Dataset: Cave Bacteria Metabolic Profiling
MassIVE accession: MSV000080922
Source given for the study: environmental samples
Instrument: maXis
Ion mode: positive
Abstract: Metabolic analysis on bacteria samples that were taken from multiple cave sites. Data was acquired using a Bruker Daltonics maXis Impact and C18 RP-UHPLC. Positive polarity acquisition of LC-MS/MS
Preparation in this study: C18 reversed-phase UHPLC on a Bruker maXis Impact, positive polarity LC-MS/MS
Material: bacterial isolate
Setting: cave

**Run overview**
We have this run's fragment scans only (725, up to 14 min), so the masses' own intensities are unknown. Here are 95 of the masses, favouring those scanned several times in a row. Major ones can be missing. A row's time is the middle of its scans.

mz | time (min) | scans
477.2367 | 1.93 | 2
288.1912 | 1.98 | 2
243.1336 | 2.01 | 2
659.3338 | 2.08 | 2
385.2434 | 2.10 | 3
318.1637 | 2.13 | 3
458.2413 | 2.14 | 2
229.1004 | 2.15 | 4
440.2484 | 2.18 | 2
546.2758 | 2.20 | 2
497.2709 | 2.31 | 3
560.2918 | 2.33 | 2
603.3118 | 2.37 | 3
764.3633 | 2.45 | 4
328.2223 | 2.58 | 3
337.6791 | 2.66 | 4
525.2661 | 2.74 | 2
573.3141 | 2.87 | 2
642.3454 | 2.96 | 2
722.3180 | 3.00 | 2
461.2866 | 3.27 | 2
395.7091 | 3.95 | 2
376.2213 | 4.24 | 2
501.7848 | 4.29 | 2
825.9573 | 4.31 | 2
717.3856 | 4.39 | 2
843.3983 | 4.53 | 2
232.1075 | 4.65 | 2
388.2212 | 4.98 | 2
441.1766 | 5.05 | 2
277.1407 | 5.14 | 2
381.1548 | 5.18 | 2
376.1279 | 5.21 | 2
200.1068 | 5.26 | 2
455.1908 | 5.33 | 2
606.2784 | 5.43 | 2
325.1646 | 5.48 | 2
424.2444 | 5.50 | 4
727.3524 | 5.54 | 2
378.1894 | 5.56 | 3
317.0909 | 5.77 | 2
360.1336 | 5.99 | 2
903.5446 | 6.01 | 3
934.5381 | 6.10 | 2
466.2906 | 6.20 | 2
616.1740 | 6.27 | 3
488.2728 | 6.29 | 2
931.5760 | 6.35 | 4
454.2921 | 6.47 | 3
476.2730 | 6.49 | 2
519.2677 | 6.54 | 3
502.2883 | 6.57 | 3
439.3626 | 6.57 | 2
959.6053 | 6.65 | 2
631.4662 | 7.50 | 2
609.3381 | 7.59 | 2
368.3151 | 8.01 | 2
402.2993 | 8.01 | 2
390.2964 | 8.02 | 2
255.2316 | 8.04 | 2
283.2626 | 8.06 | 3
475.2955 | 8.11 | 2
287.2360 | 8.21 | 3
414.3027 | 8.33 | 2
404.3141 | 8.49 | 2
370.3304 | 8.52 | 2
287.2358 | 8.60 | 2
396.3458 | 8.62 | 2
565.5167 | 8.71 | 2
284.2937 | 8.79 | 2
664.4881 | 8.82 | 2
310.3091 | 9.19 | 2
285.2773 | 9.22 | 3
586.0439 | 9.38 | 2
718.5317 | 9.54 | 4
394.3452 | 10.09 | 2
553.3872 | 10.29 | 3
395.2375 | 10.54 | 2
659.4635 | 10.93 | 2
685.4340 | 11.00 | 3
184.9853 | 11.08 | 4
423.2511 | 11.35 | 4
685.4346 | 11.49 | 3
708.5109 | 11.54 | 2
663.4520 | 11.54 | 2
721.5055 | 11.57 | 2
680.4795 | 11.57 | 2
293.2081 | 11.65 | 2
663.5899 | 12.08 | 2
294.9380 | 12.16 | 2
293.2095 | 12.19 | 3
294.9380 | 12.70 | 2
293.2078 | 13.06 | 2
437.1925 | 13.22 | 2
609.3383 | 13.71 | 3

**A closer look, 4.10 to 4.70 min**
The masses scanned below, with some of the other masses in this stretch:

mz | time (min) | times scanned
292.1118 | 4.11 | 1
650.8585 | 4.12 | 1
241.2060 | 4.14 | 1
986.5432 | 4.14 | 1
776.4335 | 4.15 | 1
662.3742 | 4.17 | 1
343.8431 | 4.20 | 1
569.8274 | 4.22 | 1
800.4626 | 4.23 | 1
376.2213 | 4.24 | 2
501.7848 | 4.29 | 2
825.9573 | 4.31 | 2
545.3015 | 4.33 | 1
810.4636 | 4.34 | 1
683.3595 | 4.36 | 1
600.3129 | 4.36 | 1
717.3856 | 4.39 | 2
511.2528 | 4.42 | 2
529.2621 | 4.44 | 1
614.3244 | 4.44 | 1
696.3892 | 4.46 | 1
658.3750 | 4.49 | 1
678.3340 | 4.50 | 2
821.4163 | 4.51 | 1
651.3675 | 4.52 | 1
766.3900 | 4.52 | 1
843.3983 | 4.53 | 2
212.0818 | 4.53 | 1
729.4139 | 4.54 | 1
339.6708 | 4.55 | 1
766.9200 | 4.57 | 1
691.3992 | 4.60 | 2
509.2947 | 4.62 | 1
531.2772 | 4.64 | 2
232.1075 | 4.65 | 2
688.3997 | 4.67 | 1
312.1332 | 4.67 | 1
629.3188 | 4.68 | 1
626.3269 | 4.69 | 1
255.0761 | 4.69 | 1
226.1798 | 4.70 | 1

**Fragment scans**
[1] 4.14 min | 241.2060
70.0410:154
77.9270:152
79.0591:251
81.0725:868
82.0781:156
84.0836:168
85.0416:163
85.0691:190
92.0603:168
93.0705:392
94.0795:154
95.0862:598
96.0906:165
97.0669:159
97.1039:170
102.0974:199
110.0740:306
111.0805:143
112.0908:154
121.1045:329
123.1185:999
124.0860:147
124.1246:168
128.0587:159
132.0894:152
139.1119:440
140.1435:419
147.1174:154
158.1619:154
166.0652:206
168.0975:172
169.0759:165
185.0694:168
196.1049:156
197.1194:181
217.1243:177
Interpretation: By mass alone: 85.0416 C3H5N2O+. No formula scored well. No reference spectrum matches.

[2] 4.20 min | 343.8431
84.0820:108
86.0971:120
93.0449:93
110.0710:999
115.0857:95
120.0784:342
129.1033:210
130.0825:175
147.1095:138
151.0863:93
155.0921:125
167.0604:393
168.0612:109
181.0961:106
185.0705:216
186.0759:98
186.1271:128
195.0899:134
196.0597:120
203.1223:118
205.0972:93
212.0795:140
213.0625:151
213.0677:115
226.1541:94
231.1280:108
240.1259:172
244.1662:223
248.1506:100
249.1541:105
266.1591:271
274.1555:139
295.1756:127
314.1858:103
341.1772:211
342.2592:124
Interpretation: By mass alone: 115.0857 C5H11N2O+, 86.0971 C5H12N+, 84.0820 C5H10N+. No formula scored well. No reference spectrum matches.

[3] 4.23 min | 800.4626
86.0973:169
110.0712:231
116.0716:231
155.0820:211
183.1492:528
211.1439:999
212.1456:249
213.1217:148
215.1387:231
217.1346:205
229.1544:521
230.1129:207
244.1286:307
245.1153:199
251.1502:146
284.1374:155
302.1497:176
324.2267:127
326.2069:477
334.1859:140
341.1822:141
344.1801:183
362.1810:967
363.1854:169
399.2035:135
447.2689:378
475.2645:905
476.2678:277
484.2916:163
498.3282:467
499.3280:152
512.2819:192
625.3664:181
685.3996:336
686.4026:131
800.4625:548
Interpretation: Best ion formula, uncertain: C39H62N9O9+. (p = 0.51).
Peak assignments:
86.0973 C5H12N+
110.0712 C5H8N3+
116.0716 C5H10NO2+
155.0820 C7H11N2O2+
183.1492 C10H19N2O+
217.1346 C13H17N2O+
800.4625 C39H62N9O9+ (precursor)

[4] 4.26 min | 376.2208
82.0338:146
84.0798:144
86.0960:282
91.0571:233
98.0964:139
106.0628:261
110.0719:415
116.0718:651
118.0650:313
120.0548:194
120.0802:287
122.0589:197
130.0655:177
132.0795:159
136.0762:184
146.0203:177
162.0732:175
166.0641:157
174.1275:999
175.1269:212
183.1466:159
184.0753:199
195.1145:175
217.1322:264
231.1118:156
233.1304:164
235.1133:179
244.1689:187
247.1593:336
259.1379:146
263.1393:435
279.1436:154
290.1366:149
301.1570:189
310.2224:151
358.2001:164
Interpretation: Best ion formula, uncertain: C20H30N3O4+. A better scan would help confirm this. (p = 0.85).
Peak assignments:
84.0798 C5H10N+
86.0960 C5H12N+
98.0964 C6H12N+
110.0719 C5H8N3+
116.0718 C5H10NO2+
118.0650 C8H8N+
120.0548 C6H6N3+
120.0802 C8H10N+
122.0589 C7H8NO+
130.0655 C9H8N+
132.0795 C9H10N+
136.0762 C8H10NO+
146.0203 C3H4N3O4+
166.0641 C12H8N+
174.1275 C12H16N+
184.0753 C12H10NO+
195.1145 C10H15N2O2+
217.1322 C13H17N2O+
231.1118 C13H15N2O2+
235.1133 C17H15O+
244.1689 C16H22NO+
263.1393 C14H19N2O3+
290.1366 C16H20NO4+ (C4H10N2 lost)
301.1570 C17H21N2O3+ (C3H9NO lost)

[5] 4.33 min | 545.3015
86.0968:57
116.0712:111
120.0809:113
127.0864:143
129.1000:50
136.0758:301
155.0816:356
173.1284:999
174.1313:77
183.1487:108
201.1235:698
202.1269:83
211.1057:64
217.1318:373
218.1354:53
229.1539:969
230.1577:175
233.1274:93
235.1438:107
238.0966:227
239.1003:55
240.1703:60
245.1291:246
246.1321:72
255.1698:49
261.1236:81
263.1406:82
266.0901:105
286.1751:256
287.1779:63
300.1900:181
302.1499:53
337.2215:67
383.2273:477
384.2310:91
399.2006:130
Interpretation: By mass alone: 116.0712 C5H10NO2+, 86.0968 C5H12N+. No formula scored well. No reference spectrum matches.

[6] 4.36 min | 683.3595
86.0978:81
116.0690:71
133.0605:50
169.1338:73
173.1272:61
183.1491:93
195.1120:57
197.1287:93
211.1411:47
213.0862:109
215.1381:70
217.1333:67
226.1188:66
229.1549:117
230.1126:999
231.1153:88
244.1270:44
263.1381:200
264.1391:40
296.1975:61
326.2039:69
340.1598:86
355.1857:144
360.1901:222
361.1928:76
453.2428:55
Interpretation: By mass alone: 116.0690 C5H10NO2+, 86.0978 C5H12N+. No formula scored well. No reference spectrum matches.

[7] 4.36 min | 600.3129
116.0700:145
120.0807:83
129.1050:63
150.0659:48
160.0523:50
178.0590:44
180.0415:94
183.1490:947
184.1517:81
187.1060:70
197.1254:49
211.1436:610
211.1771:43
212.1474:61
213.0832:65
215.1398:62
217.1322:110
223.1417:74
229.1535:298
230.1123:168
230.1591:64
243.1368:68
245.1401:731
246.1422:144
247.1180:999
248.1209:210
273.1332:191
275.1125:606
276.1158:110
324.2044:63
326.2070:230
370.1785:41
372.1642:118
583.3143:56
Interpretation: Best ion formula, uncertain: C29H42N7O7+. (p = 0.62).
Peak assignments:
116.0700 C5H10NO2+
120.0807 C8H10N+
150.0659 C7H8N3O+
180.0415 C7H6N3O3+
183.1490 C10H19N2O+
197.1254 C5H17N4O4+
211.1436 C11H19N2O2+
213.0832 C4H13N4O6+
215.1398 C10H19N2O3+
229.1535 C11H21N2O3+
370.1785 C20H24N3O4+

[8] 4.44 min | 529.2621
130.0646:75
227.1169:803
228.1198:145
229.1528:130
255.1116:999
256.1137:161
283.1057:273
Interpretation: Best ion formula, uncertain: C27H37N4O7+. This ion alone may not settle the call. (p = 0.81).
Peak assignments:
130.0646 C9H8N+
227.1169 C14H15N2O+
229.1528 C11H21N2O3+

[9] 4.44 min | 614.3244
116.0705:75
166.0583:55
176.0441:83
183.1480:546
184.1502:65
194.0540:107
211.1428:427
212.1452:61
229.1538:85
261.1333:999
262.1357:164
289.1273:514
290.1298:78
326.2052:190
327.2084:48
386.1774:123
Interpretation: Best ion formula, uncertain: C30H44N7O7+. (p = 0.57).
Peak assignments:
116.0705 C5H10NO2+
229.1538 C11H21N2O3+
386.1774 C14H24N7O6+

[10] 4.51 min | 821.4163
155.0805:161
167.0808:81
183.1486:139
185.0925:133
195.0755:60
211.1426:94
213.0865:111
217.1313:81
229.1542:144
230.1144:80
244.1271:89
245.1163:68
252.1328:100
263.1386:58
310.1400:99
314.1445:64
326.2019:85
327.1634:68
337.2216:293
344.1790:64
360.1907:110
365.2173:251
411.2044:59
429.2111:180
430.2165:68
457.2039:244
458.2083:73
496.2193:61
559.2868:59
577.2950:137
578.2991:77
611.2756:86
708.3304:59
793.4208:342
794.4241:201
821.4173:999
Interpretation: C41H57N8O10+; most likely C41H56N8O10 as [M+H]+. No structure assigned. (p = 0.79).
Peak assignments:
183.1486 C10H19N2O+
185.0925 C8H13N2O3+
326.2019 C11H28N5O6+
793.4208 C40H57N8O9+ (CO lost)
821.4173 C41H57N8O10+ (precursor)

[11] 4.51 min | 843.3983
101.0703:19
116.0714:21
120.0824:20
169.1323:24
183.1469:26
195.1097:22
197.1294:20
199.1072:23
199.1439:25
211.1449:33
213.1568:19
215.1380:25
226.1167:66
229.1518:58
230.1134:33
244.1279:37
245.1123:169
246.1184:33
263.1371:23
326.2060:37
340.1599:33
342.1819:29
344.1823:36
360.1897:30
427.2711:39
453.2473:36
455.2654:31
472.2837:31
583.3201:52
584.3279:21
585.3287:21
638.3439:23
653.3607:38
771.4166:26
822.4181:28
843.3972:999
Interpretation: Comes out with scan 10, and together they fit one molecule, C41H56N8O10, as [M+H]+ there and [M+Na]+ here. That would make the ion C41H56N8NaO10+.
Peak assignments:
101.0703 C4H9N2O+
116.0714 C5H10NO2+
120.0824 C8H10N+
183.1469 C8H20N2NaO+
843.3972 C41H56N8NaO10+ (precursor)

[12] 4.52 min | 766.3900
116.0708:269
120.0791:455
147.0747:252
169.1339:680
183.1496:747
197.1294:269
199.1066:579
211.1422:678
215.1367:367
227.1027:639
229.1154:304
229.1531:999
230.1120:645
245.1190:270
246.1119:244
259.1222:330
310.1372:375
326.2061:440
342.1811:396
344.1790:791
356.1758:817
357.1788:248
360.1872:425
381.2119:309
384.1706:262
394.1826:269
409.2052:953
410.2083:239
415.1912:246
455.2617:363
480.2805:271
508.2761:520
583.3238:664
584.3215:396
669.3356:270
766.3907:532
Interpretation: By mass alone: 147.0747 C5H11N2O3+, 116.0708 C5H10NO2+. No formula scored well. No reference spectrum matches.

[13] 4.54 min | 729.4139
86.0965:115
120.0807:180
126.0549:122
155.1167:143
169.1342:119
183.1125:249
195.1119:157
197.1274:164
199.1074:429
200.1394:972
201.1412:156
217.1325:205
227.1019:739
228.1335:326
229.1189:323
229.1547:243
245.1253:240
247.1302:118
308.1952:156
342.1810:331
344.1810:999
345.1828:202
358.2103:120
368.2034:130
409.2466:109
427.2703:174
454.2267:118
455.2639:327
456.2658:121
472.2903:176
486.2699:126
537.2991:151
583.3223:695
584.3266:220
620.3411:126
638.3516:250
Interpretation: Precursor loses C3H9NO2 to 638.3516. By mass alone: 86.0965 C5H12N+. No formula scored well. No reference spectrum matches.

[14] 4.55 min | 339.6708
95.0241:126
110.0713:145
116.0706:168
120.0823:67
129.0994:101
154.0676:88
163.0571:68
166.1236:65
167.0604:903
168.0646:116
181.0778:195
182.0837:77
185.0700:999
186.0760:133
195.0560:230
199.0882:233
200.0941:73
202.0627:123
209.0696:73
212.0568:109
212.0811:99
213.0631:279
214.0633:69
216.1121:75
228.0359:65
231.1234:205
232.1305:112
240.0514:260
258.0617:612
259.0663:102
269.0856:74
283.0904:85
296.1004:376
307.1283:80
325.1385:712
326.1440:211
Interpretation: By mass alone: 116.0706 C5H10NO2+. No formula scored well. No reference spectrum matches.

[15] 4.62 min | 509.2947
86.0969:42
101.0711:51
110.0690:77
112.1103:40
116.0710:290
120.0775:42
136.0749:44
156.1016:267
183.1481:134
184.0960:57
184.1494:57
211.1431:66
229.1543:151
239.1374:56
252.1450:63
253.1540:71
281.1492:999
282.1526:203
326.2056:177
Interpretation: C25H41N4O7+; most likely C25H40N4O7 as [M+H]+. No structure assigned. (p = 0.89).
Peak assignments:
86.0969 C5H12N+
101.0711 C4H9N2O+
112.1103 C7H14N+
116.0710 C5H10NO2+
120.0775 C3H10N3O2+
136.0749 C8H10NO+
156.1016 C8H14NO2+
183.1481 C10H19N2O+
184.0960 C9H14NO3+
211.1431 C11H19N2O2+
229.1543 C11H21N2O3+
252.1450 C10H22NO6+
253.1540 C13H21N2O3+
281.1492 C14H21N2O4+
326.2056 C16H28N3O4+

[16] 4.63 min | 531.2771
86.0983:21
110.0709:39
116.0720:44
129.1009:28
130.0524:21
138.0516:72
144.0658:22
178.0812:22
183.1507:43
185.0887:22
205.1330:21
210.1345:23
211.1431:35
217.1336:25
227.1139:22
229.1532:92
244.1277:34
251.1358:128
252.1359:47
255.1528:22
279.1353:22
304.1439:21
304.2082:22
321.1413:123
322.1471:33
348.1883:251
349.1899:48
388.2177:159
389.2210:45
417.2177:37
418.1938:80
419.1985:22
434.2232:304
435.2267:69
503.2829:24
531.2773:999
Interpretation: Elutes with scan 15, and the two masses fit one molecule, C25H40N4O7, as [M+H]+ there and [M+Na]+ here. That would make the ion C25H40N4NaO7+.
Peak assignments:
86.0983 C5H12N+
110.0709 C5H8N3+
116.0720 C5H10NO2+
129.1009 C6H13N2O+
144.0658 C6H10NO3+
178.0812 C5H12N3O4+
183.1507 C10H19N2O+
210.1345 C8H20NO5+
255.1528 C9H23N2O6+
304.2082 C22H26N+
434.2232 C20H33N3NaO6+ (C5H7NO lost)
503.2829 C24H40N4NaO6+ (CO lost)
531.2773 C25H40N4NaO7+ (precursor)

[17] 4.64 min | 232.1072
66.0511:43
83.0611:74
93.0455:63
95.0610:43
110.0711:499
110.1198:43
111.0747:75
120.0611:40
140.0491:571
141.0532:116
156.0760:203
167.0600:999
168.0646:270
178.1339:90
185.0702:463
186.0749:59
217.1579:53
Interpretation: Tentative formulas, best first: C12H14N3O2+, score 0.72. The first would be C12H13N3O2 as [M+H]+. If C12H14N3O2+: fragment formulas: 185.0702 C11H9N2O+, 167.0600 C11H7N2+, 156.0760 C6H10N3O2+, 140.0491 C10H6N+, 110.0711 C5H8N3+, 95.0610 C5H7N2+, 93.0455 C5H5N2+, 83.0611 C4H7N2+. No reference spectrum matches.

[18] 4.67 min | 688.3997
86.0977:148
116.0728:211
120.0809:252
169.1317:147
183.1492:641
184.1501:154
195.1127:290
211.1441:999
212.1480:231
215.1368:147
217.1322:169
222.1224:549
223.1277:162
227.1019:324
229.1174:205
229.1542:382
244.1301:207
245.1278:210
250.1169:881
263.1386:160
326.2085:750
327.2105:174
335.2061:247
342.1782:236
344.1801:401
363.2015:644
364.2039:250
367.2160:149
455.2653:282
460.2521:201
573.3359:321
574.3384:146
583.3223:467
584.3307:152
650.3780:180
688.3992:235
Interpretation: By mass alone: 86.0977 C5H12N+. No formula scored well. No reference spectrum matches.

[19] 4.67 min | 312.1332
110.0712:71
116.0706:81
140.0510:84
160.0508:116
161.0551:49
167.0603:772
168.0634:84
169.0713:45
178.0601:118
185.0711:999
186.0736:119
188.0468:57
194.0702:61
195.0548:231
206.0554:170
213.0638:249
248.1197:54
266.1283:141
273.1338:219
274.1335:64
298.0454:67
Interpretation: [M+H]+ of C17H17N3O3; best candidate, uncertain: CC(C)C(NC(=O)c1cc2c(cn1)[nH]c1ccccc12)C(=O)O. (p = 0.69).
Structure candidates for C17H17N3O3 [M+H]+, most likely first:
CC(C)C(NC(=O)c1cc2c(cn1)[nH]c1ccccc12)C(=O)O: 69%
none of these: 31%
Peak assignments:
110.0712 C5H8N3+
116.0706 C5H10NO2+
140.0510 C10H6N+
160.0508 C8H6N3O+
167.0603 C11H7N2+
178.0601 C8H8N3O2+
185.0711 C11H9N2O+
188.0468 C9H6N3O2+
194.0702 C12H8N3+
195.0548 C12H7N2O+
206.0554 C9H8N3O3+
213.0638 C12H9N2O2+ (C5H9NO lost)
248.1197 C16H14N3+ (CH2O2 + H2O lost)
266.1283 C16H16N3O+ (CH2O2 lost)

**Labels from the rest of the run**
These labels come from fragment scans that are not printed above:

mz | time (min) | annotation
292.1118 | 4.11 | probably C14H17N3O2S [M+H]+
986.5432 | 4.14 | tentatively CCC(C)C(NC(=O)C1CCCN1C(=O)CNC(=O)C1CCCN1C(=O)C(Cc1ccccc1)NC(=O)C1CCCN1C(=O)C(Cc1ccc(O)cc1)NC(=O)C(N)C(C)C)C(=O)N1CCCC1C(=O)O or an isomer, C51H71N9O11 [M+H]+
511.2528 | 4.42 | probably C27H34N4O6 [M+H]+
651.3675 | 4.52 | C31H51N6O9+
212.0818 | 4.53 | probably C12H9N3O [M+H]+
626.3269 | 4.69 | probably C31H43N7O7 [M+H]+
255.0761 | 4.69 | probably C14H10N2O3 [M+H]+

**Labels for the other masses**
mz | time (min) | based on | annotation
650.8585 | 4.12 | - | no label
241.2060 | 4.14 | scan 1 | no label
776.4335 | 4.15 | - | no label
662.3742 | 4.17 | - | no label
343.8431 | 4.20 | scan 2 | no label
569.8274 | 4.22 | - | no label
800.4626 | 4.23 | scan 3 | tentatively C39H62N9O9+
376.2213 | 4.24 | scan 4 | tentatively C20H30N3O4+
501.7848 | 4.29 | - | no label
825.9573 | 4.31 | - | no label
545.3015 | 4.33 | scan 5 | no label
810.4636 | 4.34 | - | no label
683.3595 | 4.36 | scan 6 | no label
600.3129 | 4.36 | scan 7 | tentatively C29H42N7O7+
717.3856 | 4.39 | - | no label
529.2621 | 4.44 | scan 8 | tentatively C27H37N4O7+
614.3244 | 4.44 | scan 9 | tentatively C30H44N7O7+
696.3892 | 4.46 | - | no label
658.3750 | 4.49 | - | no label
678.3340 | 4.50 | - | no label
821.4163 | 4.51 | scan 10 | probably C41H56N8O10 [M+H]+
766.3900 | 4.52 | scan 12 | no label
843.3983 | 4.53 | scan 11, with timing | probably [M+Na]+ of the molecule that gives 821.4163 (C41H56N8O10)
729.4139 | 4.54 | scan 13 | no label
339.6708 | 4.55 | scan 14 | no label
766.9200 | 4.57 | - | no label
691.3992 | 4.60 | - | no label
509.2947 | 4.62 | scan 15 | probably C25H40N4O7 [M+H]+
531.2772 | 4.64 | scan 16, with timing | probably [M+Na]+ of the molecule that gives 509.2947 (C25H40N4O7)
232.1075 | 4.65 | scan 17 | no label
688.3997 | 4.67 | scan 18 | no label
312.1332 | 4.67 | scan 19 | tentatively CC(C)C(NC(=O)c1cc2c(cn1)[nH]c1ccccc12)C(=O)O, C17H17N3O3 [M+H]+
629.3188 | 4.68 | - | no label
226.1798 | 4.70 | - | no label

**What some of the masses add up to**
- At 4.51 min, 2 masses probably come from one molecule, C41H56N8O10: 821.4163 [M+H]+ and 843.3983 [M+Na]+.
- At 4.62 min, 2 masses probably come from one molecule, C25H40N4O7: 509.2947 [M+H]+ and 531.2772 [M+Na]+.